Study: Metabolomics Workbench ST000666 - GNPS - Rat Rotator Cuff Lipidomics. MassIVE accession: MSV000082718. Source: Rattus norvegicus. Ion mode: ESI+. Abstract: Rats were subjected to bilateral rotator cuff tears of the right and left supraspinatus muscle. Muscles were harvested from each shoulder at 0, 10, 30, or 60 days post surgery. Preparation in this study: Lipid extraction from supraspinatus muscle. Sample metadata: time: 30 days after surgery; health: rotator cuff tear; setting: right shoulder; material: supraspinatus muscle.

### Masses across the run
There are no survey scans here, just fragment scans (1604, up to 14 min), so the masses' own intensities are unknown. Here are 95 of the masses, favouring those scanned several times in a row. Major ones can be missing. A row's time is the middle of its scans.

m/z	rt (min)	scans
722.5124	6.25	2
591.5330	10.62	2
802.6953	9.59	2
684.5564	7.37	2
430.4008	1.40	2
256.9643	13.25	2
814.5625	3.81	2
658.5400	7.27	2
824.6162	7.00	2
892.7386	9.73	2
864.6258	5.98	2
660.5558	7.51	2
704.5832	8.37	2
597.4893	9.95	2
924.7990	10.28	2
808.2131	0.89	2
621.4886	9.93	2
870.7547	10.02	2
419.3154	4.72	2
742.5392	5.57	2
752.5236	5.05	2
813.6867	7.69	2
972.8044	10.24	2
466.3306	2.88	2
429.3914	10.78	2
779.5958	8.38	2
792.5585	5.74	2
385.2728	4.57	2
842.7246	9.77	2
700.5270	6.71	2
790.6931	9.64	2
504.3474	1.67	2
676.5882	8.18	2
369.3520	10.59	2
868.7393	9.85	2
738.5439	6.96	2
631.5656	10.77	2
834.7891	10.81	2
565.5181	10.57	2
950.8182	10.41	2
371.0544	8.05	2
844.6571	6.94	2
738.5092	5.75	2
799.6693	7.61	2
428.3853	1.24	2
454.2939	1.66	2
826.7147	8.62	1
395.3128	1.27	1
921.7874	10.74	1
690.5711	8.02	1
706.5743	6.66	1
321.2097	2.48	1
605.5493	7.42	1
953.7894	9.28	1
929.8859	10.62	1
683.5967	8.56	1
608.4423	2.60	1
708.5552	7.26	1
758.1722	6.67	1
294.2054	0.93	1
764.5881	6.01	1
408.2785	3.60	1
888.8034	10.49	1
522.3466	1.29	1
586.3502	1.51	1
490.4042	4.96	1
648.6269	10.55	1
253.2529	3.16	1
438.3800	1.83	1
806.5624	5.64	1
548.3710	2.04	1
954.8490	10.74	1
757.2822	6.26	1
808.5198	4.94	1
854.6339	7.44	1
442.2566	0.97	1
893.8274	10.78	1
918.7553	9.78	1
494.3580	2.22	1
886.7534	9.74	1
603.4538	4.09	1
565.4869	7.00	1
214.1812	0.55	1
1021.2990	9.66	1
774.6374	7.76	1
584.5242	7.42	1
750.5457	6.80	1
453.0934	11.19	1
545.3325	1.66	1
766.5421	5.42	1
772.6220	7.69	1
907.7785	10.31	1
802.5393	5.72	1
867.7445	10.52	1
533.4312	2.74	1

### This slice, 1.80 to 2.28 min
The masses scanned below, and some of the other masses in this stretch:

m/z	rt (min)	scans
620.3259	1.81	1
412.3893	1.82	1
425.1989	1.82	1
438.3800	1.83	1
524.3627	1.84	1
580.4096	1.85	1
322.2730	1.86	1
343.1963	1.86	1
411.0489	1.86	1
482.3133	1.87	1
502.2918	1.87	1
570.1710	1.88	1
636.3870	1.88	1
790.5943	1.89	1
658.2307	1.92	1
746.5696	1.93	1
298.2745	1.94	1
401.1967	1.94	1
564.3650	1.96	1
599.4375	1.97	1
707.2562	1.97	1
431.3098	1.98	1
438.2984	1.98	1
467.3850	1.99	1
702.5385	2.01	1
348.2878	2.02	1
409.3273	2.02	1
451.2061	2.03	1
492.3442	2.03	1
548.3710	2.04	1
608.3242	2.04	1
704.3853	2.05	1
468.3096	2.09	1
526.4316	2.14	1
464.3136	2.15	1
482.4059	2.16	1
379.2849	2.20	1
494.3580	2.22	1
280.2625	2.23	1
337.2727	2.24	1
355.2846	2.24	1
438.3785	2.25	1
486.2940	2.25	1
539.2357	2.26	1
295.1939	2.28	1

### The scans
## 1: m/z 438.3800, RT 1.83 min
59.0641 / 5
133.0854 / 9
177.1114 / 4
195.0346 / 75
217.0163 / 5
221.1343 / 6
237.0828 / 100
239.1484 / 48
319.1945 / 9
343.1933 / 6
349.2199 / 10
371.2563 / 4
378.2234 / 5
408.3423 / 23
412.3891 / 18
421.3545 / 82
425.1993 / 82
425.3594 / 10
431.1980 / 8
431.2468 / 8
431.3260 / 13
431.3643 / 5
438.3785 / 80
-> Ion formula C23H52NO6+; adduct and structure open. A better scan would help confirm this. Much of the strong signal is not assigned to this ion.

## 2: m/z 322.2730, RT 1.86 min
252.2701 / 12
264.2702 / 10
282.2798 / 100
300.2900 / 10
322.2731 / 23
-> Tentative composition C20H36NO2+. A better scan would help confirm this.

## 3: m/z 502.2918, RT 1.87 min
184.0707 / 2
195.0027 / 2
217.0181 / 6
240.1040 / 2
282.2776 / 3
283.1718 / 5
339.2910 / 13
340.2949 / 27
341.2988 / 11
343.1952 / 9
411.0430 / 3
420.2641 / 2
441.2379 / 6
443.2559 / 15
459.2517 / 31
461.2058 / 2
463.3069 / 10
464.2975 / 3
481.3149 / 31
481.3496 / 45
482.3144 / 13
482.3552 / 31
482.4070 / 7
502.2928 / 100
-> Assigned product ions: 443.2559 C23H40O6P+, 441.2379 C21H39NaO6P+, 339.2910 C21H39O3+. Tentative composition C23H46NNaO7P+.

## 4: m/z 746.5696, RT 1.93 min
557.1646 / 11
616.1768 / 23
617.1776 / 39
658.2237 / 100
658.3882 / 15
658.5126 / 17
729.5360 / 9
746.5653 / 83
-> Tentative composition C41H81NO8P+. Much of the strong signal is not assigned to this ion.

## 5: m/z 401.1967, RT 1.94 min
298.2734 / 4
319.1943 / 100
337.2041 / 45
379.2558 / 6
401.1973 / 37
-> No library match. Ranked ion formulas (unconfirmed): C24H25N4O2+, score 0.09.

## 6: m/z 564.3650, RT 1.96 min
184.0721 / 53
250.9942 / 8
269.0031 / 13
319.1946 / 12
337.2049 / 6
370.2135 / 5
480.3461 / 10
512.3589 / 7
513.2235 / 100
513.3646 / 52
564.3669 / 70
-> Tentative composition C28H55NO8P+. A better scan would help confirm this.

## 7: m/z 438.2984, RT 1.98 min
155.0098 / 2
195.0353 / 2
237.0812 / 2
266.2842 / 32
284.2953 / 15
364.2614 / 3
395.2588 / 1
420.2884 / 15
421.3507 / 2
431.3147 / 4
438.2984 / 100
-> Neutral losses: H2O (water) to 420.2884. Tentative: LPE O-16:1 (C21H44NO6P, [M+H]+).

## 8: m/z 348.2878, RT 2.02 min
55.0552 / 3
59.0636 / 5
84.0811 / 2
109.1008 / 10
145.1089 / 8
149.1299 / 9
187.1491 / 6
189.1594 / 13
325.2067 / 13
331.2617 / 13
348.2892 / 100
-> Tentative composition C22H38NO2+. A better scan would help confirm this.

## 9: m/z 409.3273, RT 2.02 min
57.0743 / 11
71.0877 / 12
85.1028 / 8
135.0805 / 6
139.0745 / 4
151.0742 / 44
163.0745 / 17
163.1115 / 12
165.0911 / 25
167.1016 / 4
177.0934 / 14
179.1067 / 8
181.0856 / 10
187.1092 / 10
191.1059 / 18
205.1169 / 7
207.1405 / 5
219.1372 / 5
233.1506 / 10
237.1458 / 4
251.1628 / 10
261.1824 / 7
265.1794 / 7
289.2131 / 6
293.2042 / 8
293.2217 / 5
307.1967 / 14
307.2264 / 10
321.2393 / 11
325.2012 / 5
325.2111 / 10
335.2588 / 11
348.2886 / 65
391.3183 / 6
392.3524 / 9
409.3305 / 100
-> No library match. No confident formula.

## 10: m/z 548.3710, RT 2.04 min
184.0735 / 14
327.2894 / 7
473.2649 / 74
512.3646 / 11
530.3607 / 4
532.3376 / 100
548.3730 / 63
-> Peaks explained: 532.3376 C27H51NO7P+, 184.0735 C5H15NO4P+. C28H55NO7P+; most likely C28H54NO7P as [M+H]+. No structure assigned. Likely class: Glycerophospholipids.

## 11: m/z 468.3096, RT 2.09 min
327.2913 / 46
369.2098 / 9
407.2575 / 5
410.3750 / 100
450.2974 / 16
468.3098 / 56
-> lysophosphatidylethanolamine; LPE 17:0; C22H46NO7P; [M+H]+. Branching and the place of the chain on the backbone are not determined.

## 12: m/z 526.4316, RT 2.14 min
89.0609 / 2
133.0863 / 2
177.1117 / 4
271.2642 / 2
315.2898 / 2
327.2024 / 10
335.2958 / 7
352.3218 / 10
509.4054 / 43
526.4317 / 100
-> C27H60NO8+; most likely C27H56O8 as [M+NH4]+. No structure assigned. Likely class: Organooxygen compounds.
Chance of each structure for C27H56O8 [M+NH4]+: 38% CCCCCCCCCCCCCOCCOCCOCCOCCOCCOCCOCCO | 9% CC(C)CCCCCCCCCCOCCOCCOCCOCCOCCOCCOCCO | 53% none of these

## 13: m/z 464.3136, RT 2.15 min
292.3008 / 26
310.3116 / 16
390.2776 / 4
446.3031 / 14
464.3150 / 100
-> [M+H]+ of LPE O-18:2, C23H46NO6P.

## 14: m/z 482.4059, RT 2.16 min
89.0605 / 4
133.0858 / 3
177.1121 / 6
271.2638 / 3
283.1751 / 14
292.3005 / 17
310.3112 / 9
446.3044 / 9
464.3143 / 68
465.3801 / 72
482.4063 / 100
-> [M+NH4]+ of C25H52O7; a weak lead is CCCCCCCCCCCCCOCCOCCOCCOCCOCCOCCO or something close to it.

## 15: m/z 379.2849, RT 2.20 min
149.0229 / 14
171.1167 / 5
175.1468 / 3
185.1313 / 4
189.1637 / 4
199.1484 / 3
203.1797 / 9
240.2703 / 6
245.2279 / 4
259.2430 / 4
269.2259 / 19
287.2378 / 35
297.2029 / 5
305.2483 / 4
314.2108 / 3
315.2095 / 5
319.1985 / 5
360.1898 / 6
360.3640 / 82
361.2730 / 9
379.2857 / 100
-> C23H39O4+; most likely C23H38O4 as [M+H]+. No structure assigned. A better scan would help confirm this.

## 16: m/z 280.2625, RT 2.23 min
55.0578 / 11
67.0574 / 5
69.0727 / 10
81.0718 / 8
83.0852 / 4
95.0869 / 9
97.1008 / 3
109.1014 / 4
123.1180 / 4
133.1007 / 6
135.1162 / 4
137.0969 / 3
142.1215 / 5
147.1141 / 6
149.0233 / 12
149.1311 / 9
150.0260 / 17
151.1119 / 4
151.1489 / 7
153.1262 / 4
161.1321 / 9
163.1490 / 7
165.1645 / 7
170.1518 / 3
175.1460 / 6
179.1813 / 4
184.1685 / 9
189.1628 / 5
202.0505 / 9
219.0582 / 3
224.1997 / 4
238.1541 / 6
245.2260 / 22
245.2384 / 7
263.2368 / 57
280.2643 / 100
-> Assigned ions: 263.2368 C18H31O+, 245.2260 C18H29+, 184.1685 C11H22NO+, 165.1645 C12H21+, 163.1490 C12H19+, 151.1489 C11H19+. Tentative composition C18H34NO+.

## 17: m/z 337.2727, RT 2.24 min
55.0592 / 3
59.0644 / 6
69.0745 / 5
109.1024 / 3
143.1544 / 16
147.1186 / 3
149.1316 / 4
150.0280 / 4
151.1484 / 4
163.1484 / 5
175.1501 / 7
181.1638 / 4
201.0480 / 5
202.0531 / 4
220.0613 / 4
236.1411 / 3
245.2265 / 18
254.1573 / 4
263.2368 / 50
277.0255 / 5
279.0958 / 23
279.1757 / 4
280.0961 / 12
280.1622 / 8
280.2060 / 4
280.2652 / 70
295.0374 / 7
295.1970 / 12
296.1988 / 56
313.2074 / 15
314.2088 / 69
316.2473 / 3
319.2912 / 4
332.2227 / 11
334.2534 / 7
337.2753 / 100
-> Tentative composition C21H37O3+. A better scan would help confirm this. Much of the strong signal is not assigned to this ion.

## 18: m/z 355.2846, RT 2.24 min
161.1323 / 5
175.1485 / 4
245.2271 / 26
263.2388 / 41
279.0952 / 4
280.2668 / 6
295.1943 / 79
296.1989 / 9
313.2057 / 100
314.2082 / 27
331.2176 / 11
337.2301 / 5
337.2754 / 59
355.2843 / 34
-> Tentative composition C21H39O4+. A better scan would help confirm this. Much of the strong signal is not assigned to this ion.

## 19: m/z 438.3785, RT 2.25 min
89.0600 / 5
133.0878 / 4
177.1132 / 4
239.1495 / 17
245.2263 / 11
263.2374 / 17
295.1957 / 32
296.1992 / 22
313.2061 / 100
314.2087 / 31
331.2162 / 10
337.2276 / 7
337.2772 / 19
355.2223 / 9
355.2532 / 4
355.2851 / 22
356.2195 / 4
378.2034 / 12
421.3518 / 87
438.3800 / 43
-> Ion formula C23H52NO6+; adduct and structure open. A better scan would help confirm this. Much of the strong signal is not assigned to this ion.

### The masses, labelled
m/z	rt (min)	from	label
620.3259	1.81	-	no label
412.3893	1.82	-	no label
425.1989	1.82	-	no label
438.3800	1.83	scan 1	probably C23H52NO6+ (the spectrum may be mixed)
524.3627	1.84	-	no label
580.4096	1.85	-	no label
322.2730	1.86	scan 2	tentatively C20H36NO2+
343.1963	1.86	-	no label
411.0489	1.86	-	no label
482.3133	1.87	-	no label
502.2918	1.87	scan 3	tentatively C23H46NNaO7P+
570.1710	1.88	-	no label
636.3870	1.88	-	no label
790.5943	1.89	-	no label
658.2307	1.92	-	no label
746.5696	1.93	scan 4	tentatively C41H81NO8P+ (the spectrum may be mixed)
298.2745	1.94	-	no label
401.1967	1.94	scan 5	no label
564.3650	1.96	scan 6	tentatively C28H55NO8P+
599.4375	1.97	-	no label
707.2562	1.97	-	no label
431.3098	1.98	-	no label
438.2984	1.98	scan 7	tentatively LPE O-16:1 or an isomer, C21H44NO6P [M+H]+
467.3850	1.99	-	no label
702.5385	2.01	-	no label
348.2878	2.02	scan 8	tentatively C22H38NO2+
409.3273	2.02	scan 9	no label
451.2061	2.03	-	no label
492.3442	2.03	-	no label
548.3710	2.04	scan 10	probably C28H54NO7P [M+H]+
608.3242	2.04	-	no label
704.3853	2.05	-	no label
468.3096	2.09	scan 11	LPE 17:0, C22H46NO7P [M+H]+
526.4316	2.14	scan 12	probably C27H56O8 [M+NH4]+
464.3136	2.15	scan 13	LPE O-18:2, C23H46NO6P [M+H]+
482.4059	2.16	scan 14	tentatively CCCCCCCCCCCCCOCCOCCOCCOCCOCCOCCO or an isomer, C25H52O7 [M+NH4]+, usually a lab contaminant
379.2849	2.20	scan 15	probably C23H38O4 [M+H]+
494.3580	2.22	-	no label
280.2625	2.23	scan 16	tentatively C18H34NO+
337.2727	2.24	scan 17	tentatively C21H37O3+ (the spectrum may be mixed)
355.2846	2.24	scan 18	tentatively C21H39O4+ (the spectrum may be mixed)
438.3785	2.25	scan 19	probably C23H52NO6+ (the spectrum may be mixed)
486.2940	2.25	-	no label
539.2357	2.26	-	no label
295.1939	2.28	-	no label